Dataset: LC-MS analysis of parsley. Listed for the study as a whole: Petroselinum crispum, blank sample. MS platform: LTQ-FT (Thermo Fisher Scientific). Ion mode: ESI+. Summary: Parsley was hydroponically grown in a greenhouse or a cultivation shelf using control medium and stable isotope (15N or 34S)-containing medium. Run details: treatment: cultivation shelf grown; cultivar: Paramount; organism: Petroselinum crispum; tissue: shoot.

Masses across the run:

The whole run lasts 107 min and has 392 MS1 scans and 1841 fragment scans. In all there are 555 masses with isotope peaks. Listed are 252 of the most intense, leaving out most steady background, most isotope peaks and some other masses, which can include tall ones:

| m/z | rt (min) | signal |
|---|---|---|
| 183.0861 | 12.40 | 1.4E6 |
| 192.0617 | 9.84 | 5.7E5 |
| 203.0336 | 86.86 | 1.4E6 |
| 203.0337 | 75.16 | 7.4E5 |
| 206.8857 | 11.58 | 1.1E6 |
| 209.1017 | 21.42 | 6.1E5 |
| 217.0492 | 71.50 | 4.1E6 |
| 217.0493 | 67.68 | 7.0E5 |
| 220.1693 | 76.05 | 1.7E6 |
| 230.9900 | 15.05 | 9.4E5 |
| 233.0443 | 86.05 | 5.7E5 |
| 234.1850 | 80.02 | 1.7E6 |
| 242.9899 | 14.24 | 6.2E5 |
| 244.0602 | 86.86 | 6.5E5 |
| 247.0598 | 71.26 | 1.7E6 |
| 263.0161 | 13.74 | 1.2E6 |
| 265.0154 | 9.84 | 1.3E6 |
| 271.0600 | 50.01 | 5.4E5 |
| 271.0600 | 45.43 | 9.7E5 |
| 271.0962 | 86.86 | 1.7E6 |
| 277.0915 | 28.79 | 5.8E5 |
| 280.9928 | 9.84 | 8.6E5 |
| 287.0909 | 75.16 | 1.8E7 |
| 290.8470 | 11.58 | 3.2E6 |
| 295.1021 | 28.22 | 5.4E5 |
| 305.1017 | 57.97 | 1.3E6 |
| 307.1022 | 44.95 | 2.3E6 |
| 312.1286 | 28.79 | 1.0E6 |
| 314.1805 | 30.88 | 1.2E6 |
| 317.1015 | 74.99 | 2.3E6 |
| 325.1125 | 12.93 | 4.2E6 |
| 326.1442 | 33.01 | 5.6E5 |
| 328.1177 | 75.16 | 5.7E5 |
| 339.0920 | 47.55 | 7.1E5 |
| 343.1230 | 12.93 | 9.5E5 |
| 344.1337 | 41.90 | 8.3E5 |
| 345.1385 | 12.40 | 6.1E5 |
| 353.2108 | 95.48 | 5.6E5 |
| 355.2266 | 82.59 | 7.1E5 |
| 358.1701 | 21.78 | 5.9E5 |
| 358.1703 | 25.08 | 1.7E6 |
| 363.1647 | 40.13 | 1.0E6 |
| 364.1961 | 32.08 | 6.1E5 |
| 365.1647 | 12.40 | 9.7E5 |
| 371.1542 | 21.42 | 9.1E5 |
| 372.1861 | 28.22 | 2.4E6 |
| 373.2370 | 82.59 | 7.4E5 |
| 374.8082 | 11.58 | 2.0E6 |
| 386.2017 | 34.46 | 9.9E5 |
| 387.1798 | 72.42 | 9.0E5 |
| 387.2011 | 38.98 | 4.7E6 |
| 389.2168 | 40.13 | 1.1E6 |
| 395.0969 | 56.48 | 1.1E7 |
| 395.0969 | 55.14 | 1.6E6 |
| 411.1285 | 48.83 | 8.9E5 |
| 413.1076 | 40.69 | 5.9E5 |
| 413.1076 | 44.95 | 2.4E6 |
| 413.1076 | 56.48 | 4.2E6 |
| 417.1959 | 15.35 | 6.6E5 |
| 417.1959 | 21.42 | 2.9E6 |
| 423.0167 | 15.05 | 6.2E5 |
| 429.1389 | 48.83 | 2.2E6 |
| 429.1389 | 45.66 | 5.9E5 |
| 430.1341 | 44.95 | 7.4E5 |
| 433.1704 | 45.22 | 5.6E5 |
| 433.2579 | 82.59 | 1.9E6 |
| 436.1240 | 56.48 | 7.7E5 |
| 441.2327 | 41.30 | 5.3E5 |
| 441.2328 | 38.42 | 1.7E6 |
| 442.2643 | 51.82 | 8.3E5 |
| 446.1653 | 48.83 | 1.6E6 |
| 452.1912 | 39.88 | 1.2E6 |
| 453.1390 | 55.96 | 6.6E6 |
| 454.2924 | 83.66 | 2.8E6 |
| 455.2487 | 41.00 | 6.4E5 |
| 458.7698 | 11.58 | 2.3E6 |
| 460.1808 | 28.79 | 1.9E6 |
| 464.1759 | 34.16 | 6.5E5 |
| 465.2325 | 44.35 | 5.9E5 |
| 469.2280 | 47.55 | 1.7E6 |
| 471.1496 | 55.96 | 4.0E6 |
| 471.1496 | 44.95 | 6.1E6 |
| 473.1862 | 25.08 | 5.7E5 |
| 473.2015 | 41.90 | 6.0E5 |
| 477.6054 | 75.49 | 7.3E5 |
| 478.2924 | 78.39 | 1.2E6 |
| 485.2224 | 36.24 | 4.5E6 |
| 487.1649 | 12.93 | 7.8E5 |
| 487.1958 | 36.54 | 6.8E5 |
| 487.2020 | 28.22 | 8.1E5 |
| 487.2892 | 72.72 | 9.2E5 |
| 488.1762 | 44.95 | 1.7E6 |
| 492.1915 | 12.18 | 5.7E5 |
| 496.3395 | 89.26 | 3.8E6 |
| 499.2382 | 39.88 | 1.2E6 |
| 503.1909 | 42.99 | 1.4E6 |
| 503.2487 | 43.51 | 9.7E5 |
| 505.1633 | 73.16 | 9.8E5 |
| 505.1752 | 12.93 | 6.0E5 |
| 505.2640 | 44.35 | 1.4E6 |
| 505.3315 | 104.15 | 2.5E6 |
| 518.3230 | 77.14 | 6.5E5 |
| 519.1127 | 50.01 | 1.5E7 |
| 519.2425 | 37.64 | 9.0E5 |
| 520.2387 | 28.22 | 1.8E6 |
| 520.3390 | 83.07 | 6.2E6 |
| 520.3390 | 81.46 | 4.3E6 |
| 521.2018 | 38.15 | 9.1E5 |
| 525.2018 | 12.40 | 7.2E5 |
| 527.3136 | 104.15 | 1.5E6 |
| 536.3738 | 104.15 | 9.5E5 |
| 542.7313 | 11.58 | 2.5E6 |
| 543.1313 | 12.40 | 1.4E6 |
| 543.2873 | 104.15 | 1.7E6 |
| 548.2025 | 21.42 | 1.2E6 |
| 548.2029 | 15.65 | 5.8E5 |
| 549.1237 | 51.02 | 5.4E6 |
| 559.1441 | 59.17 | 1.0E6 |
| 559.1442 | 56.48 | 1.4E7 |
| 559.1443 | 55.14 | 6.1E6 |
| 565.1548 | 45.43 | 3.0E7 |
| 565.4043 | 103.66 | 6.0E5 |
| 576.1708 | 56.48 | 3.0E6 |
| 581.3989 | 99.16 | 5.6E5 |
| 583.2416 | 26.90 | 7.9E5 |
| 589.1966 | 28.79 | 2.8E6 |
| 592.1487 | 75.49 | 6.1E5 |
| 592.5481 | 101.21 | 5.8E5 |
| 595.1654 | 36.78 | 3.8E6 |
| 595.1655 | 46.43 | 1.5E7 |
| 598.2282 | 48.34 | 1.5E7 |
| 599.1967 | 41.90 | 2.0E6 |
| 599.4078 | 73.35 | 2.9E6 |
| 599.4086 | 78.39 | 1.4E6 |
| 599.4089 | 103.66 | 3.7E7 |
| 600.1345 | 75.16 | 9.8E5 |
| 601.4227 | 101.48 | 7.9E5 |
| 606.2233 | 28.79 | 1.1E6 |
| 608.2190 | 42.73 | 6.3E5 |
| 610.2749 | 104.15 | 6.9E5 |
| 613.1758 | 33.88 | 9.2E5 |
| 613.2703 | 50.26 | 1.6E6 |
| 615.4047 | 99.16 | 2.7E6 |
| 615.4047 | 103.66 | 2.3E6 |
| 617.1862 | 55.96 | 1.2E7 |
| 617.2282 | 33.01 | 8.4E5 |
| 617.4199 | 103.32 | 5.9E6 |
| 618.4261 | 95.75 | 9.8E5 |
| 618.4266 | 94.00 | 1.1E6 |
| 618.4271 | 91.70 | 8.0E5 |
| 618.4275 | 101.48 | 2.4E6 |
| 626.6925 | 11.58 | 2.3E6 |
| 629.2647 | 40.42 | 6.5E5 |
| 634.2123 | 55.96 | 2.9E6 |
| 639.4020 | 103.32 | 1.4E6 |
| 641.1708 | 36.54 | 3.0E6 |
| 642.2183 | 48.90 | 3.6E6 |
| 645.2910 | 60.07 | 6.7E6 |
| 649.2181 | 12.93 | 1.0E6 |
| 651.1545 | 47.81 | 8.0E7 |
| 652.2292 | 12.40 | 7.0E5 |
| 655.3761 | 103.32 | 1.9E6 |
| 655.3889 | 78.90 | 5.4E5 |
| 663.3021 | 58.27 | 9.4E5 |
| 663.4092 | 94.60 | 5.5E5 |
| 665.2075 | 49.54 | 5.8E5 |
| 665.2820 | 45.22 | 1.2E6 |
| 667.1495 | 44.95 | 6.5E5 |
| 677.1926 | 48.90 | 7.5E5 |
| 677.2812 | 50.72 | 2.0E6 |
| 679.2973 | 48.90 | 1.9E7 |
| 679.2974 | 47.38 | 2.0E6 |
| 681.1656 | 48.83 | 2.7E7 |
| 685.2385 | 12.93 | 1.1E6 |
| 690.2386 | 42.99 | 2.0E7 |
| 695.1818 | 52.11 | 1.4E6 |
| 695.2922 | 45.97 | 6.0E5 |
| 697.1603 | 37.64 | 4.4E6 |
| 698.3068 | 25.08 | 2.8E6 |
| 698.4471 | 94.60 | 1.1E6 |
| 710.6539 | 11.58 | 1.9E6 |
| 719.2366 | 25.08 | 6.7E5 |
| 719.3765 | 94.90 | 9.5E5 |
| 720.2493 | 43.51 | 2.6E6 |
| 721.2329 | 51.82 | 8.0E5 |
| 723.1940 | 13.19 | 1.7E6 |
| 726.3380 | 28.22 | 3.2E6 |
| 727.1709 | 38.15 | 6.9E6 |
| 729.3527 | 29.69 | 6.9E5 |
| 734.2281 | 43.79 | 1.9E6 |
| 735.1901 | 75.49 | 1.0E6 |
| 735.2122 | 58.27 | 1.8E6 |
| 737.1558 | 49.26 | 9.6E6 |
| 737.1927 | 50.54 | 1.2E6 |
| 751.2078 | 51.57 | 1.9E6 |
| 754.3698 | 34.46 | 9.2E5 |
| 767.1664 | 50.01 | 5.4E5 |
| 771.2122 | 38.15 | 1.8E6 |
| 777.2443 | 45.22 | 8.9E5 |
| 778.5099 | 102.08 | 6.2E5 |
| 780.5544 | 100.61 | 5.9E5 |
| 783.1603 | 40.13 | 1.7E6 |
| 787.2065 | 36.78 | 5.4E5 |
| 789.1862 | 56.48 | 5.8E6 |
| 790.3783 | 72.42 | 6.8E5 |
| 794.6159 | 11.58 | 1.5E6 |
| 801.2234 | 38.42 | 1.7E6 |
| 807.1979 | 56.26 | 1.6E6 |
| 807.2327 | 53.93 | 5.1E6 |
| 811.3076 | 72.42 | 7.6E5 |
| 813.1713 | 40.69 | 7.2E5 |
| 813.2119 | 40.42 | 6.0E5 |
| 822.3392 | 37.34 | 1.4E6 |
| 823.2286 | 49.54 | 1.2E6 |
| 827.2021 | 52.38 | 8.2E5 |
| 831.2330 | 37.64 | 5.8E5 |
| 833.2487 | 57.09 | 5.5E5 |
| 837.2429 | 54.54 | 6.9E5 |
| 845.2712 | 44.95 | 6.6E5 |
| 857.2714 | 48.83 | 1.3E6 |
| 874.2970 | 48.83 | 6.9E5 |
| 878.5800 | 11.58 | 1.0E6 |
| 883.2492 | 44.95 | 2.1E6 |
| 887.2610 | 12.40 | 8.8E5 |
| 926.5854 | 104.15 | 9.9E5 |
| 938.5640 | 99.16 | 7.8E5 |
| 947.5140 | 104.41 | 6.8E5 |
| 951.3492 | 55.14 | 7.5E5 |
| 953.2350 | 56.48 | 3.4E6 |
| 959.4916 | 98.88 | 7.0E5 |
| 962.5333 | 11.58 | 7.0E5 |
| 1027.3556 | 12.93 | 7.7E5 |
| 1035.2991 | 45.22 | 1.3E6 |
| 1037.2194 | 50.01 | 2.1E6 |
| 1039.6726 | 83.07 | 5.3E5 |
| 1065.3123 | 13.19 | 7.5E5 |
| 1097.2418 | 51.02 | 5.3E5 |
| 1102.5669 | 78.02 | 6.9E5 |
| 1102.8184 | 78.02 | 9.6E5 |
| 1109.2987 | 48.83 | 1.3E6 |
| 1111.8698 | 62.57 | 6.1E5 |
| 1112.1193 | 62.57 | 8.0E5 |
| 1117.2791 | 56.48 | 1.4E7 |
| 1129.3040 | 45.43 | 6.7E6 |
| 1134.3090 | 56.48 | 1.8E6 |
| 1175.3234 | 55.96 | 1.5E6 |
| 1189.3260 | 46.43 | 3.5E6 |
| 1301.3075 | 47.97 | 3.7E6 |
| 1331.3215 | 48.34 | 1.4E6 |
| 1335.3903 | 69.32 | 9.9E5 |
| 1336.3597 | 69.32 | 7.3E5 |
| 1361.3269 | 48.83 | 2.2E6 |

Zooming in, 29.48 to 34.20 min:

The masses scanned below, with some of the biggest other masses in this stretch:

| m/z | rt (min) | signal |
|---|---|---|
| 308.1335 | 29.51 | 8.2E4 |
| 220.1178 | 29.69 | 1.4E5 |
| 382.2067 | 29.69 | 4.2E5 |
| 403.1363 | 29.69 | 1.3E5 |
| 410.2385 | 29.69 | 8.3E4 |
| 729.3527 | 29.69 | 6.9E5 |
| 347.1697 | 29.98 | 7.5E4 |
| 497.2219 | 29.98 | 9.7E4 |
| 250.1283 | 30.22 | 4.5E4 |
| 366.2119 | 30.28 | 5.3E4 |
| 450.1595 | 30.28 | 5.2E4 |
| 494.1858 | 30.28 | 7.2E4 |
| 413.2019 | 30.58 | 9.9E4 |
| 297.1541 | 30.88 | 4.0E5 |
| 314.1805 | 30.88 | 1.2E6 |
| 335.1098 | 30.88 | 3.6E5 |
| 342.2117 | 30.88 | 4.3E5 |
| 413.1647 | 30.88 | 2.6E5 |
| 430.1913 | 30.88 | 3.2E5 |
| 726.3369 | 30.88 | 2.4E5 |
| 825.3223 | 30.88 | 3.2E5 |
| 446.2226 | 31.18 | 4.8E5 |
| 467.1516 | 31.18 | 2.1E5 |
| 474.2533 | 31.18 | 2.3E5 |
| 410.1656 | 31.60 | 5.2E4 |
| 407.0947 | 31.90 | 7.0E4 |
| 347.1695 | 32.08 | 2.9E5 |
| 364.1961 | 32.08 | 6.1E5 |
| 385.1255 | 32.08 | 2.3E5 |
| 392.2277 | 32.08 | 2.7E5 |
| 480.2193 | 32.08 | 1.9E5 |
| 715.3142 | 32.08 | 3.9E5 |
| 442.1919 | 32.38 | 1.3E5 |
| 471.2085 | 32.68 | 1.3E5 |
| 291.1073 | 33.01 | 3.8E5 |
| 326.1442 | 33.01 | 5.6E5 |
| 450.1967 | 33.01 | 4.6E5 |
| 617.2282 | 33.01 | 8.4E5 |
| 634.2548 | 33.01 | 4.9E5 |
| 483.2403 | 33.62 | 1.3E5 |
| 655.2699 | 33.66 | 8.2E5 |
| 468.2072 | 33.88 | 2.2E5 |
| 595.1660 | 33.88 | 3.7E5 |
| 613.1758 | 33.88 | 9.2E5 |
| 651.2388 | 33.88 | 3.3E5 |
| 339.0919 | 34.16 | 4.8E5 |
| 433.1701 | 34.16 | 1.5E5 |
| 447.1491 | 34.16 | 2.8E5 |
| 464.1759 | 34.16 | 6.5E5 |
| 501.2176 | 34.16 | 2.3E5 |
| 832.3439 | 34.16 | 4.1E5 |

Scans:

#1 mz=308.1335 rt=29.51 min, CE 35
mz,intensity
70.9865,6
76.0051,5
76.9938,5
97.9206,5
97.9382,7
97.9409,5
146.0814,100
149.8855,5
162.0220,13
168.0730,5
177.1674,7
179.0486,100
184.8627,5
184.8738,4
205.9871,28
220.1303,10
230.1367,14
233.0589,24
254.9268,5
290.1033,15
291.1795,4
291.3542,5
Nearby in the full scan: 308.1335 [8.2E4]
Neutral losses: C6H10O5 to 146.0814. Formula: undetermined. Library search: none.

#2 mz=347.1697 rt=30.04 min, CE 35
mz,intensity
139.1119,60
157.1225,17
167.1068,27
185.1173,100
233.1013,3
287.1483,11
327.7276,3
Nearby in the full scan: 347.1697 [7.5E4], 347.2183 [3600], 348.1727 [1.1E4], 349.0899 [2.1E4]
Ion formula C16H27O8+; adduct and structure open. Confidence 0.90.
Annotated peaks:
m/z 287.1483 C14H23O6+
m/z 185.1173 C10H17O3+
m/z 167.1068 C10H15O2+
m/z 157.1225 C9H17O2+
m/z 139.1119 C9H15O+

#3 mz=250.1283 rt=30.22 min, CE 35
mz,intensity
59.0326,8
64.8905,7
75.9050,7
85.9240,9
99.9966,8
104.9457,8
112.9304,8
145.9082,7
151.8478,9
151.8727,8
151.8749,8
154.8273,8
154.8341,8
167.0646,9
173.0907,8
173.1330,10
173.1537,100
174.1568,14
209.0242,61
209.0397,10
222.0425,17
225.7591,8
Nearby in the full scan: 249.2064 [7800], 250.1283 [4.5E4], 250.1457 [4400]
Formula: undetermined. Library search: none.

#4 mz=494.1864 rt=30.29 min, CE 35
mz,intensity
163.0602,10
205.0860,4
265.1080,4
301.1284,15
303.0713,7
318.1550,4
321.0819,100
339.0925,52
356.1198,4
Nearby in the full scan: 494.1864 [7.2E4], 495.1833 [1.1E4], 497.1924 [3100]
Likely formula C20H28O13 ([M+NH4]+, ion C20H32NO13+). Confidence 0.99. Class: Organooxygen compounds.
Annotated peaks:
m/z 339.0925 C12H19O11+
m/z 321.0819 C12H17O10+
m/z 303.0713 C12H15O9+
m/z 301.1284 C14H21O7+
m/z 265.1080 C14H17O5+
m/z 163.0602 C6H11O5+

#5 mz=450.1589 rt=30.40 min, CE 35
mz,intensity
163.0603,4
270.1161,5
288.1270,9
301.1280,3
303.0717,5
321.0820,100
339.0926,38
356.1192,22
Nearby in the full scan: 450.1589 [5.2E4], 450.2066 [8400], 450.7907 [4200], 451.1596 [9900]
Formula: undetermined. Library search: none.

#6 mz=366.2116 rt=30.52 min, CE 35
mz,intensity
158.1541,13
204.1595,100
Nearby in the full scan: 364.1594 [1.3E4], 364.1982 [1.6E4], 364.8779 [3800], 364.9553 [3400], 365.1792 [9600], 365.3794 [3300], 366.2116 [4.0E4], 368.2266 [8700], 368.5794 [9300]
Ion formula C16H32NO8+; adduct and structure open. Confidence 0.96.
Annotated peaks:
m/z 204.1595 C10H22NO3+
m/z 158.1541 C9H20NO+

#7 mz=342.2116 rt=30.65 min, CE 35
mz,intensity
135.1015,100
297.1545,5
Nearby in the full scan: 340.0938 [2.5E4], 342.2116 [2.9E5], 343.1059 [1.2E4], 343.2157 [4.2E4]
Ion formula probably C14H32NO8+. Confidence 0.52.
Annotated peaks:
m/z 297.1545 C12H25O8+
m/z 135.1015 C6H15O3+

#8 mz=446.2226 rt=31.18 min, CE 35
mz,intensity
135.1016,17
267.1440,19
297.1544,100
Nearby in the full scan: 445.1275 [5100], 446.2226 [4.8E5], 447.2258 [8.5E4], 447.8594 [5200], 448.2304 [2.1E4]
Best formula C17H32O12 as [M+NH4]+; not identified further.
Annotated peaks:
m/z 297.1544 C12H25O8+
m/z 267.1440 C11H23O7+
m/z 135.1016 C6H15O3+

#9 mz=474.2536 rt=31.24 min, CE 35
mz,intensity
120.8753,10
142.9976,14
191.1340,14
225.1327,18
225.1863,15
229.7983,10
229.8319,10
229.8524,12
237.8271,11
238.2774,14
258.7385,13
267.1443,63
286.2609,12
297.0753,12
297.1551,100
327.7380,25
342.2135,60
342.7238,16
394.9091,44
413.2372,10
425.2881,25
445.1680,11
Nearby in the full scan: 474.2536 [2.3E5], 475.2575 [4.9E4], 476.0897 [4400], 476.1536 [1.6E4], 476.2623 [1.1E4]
Candidate ion formulas, none certain: C19H40NO12+, score 0.30. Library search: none.

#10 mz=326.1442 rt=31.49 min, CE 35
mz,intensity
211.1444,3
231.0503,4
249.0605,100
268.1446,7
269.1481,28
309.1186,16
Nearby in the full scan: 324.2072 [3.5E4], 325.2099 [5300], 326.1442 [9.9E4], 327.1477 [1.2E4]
Ion formula probably C12H24NO9+. Confidence 0.52.
Annotated peaks:
m/z 309.1186 C12H21O9+
m/z 249.0605 C9H13O8+
m/z 231.0503 C9H11O7+

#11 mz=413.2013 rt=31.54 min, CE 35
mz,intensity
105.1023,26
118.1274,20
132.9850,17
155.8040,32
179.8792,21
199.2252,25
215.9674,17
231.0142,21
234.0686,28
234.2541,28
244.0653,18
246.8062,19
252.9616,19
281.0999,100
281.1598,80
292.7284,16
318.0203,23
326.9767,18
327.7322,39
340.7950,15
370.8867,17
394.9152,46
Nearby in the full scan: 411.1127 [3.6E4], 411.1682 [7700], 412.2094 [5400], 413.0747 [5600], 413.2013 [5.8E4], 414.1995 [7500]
Neutral losses: C5H8O4 to 281.1598. Formula: undetermined. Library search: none.

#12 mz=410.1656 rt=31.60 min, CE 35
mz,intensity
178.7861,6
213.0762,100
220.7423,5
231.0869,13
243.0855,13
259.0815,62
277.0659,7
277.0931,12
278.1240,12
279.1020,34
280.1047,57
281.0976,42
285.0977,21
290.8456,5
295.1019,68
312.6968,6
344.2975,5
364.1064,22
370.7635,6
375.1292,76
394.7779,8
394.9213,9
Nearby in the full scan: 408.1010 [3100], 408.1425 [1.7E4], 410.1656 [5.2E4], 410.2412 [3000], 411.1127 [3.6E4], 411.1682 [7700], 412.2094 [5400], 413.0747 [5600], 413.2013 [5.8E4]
Ion formula probably C16H28NO11+. Confidence 0.63.
Annotated peaks:
m/z 375.1292 C16H23O10+
m/z 295.1019 C11H19O9+
m/z 285.0977 C13H17O7+
m/z 278.1240 C11H20NO7+
m/z 277.0931 C11H17O8+
m/z 259.0815 C11H15O7+
m/z 243.0855 C11H15O6+
m/z 231.0869 C10H15O6+
m/z 213.0762 C10H13O5+

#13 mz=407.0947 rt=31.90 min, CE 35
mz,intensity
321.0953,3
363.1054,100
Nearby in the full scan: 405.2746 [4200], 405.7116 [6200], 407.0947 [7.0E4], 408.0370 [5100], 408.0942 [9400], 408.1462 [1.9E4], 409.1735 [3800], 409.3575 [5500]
Ion formula probably C17H20NaO10+. Confidence 0.51.
Annotated peaks:
m/z 363.1054 C16H20NaO8+

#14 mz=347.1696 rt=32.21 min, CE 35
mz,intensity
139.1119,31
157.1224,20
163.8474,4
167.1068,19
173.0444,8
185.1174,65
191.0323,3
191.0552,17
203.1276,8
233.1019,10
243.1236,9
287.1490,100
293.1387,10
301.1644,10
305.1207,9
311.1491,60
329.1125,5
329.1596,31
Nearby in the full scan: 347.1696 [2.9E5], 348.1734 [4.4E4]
Ion formula probably C16H27O8+. Another ion of the same compound would help confirm this. Confidence 0.75.
Annotated peaks:
m/z 329.1596 C16H25O7+
m/z 311.1491 C16H23O6+
m/z 301.1644 C15H25O6+
m/z 293.1387 C16H21O5+
m/z 287.1490 C14H23O6+
m/z 243.1236 C12H19O5+
m/z 233.1019 C10H17O6+
m/z 203.1276 C10H19O4+
m/z 191.0552 C7H11O6+
m/z 185.1174 C10H17O3+
m/z 173.0444 C7H9O5+
m/z 167.1068 C10H15O2+
m/z 157.1224 C9H17O2+
m/z 139.1119 C9H15O+

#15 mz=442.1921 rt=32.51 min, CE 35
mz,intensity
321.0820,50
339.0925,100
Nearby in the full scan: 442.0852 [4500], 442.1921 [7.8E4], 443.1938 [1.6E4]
Likely formula C17H28O12 ([M+NH4]+, ion C17H32NO12+). Confidence 0.96.
Annotated peaks:
m/z 339.0925 C12H19O11+

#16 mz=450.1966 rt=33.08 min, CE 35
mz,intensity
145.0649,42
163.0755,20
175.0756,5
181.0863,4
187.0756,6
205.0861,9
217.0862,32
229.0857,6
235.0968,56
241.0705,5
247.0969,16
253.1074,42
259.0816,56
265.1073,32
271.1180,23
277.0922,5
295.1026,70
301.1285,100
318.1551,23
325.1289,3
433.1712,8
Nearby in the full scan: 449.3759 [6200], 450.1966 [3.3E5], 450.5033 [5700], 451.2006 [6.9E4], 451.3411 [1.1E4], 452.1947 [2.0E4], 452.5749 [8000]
Ion formula C19H32NO11+; adduct and structure open. Confidence 1.00.
Annotated peaks:
m/z 433.1712 C19H29O11+
m/z 318.1551 C14H24NO7+
m/z 301.1285 C14H21O7+
m/z 295.1026 C11H19O9+
m/z 277.0922 C11H17O8+
m/z 271.1180 C13H19O6+
m/z 259.0816 C11H15O7+
m/z 253.1074 C13H17O5+
m/z 247.0969 C14H15O4+
m/z 241.0705 C11H13O6+
m/z 235.0968 C13H15O4+
m/z 229.0857 C14H13O3+
m/z 217.0862 C13H13O3+
m/z 205.0861 C12H13O3+
m/z 187.0756 C12H11O2+
m/z 181.0863 C10H13O3+
m/z 175.0756 C11H11O2+
m/z 163.0755 C10H11O2+
m/z 145.0649 C10H9O+

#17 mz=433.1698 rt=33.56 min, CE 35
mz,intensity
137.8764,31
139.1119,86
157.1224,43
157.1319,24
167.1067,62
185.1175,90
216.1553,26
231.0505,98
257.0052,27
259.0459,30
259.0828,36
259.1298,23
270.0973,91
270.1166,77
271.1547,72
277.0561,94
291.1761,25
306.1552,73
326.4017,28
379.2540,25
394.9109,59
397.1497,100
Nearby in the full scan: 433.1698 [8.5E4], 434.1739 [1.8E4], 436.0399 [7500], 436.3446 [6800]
Ion formula probably C19H29O11+.

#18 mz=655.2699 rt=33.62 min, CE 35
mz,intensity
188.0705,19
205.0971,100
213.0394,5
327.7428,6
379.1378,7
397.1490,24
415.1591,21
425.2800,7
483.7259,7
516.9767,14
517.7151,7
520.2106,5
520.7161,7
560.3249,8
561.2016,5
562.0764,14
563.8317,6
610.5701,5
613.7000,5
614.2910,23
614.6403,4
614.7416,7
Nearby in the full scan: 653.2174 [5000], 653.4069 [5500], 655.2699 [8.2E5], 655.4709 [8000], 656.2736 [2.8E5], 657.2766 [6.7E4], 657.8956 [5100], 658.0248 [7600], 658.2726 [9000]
Candidate ion formulas, none certain: C30H43N2O14+, score 0.10. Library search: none.

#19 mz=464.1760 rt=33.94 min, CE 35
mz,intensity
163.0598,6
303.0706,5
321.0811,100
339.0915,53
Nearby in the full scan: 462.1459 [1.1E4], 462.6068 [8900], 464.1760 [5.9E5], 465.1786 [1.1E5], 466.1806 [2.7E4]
Likely formula C19H26O12 ([M+NH4]+, ion C19H30NO12+). Confidence 0.99. Class: Organooxygen compounds.
Annotated peaks:
m/z 339.0915 C12H19O11+
m/z 321.0811 C12H17O10+
m/z 303.0706 C12H15O9+
m/z 163.0598 C6H11O5+

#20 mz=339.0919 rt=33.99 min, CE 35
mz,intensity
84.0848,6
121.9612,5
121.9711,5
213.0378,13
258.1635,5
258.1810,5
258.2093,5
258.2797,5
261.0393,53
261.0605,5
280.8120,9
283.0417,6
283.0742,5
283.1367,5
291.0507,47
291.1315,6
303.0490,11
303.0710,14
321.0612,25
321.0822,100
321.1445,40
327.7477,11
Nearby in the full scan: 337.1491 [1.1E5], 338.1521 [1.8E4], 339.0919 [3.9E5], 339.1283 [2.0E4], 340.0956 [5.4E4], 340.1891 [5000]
Neutral losses: H2O to 321.0822, 2 H2O to 303.0710. Formula: undetermined. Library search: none.

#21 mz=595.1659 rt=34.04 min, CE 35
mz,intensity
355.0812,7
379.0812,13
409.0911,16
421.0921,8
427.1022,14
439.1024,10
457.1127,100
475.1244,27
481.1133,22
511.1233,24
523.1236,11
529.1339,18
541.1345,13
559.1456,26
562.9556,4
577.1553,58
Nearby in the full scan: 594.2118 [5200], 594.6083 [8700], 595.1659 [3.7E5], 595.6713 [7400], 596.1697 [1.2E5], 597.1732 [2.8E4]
Ion formula C27H31O15+; adduct and structure open. Confidence 1.00.
Annotated peaks:
m/z 577.1553 C27H29O14+
m/z 559.1456 C27H27O13+
m/z 541.1345 C27H25O12+
m/z 529.1339 C26H25O12+
m/z 523.1236 C27H23O11+
m/z 511.1233 C26H23O11+
m/z 481.1133 C25H21O10+
m/z 475.1244 C23H23O11+
m/z 457.1127 C23H21O10+
m/z 427.1022 C22H19O9+
m/z 355.0812 C19H15O7+

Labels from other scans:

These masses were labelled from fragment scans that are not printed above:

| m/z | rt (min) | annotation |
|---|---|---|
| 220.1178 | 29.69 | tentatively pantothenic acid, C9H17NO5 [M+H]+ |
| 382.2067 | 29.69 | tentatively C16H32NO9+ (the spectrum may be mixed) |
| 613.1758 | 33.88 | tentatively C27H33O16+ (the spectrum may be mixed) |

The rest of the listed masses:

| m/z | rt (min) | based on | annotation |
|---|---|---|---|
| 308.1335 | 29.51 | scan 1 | unknown |
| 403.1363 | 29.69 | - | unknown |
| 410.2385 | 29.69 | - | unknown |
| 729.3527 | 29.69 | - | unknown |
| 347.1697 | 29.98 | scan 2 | C16H27O8+ |
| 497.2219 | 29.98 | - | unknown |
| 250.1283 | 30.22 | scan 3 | unknown |
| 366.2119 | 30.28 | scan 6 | C16H32NO8+ |
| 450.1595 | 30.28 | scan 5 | unknown |
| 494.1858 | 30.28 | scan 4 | probably C20H28O13 [M+NH4]+ |
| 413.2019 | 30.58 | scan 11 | unknown |
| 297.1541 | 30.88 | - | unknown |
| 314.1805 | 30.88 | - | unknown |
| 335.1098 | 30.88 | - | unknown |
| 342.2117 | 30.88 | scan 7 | tentatively C14H32NO8+ |
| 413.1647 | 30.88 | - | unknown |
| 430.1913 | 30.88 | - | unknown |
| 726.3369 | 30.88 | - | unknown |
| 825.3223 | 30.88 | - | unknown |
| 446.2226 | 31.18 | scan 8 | probably C17H32O12 [M+NH4]+ |
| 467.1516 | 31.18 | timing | probably [M+K]+ of the molecule that gives 446.2226 (C17H32O12) |
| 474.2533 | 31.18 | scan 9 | unknown |
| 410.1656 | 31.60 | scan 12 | tentatively C16H28NO11+ |
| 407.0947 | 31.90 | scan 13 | tentatively C17H20NaO10+ |
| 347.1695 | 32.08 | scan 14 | tentatively C16H27O8+, which with 364.1961 and 385.1255 fits [M+H]+ of C16H26O8 |
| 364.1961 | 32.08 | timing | probably [M+NH4]+ of the molecule that gives 347.1695 (tentatively C16H26O8) |
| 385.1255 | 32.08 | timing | probably [M+K]+ of the molecule that gives 347.1695 (tentatively C16H26O8) |
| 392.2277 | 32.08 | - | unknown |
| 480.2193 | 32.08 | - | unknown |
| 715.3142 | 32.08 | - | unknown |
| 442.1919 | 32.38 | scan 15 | probably C17H28O12 [M+NH4]+ |
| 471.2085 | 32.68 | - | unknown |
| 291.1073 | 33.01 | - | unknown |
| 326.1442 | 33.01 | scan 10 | tentatively C12H24NO9+ |
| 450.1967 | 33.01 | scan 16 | C19H32NO11+ |
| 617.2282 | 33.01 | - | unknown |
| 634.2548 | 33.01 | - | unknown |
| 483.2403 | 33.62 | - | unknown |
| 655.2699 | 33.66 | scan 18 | unknown |
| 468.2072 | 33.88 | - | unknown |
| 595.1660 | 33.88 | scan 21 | C27H31O15+ |
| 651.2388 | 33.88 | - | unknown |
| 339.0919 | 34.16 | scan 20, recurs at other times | unknown (perhaps background, or a peak's tail) |
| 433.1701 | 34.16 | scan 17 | tentatively C19H29O11+ |
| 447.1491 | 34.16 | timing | probably [M+H]+ of the molecule that gives 464.1759 (C19H26O12) |
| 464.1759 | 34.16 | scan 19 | probably C19H26O12 [M+NH4]+ |
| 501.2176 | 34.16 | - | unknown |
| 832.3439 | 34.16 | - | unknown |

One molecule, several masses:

- At 31.18 min, 2 masses probably come from one molecule, C17H32O12: 446.2226 [M+NH4]+ and 467.1516 [M+K]+.
- At 32.08 min, 3 masses probably come from one molecule, C16H26O8: 347.1695 [M+H]+, 364.1961 [M+NH4]+ and 385.1255 [M+K]+.
- At 34.16 min, 2 masses probably come from one molecule, C19H26O12: 464.1759 [M+NH4]+ and 447.1491 [M+H]+.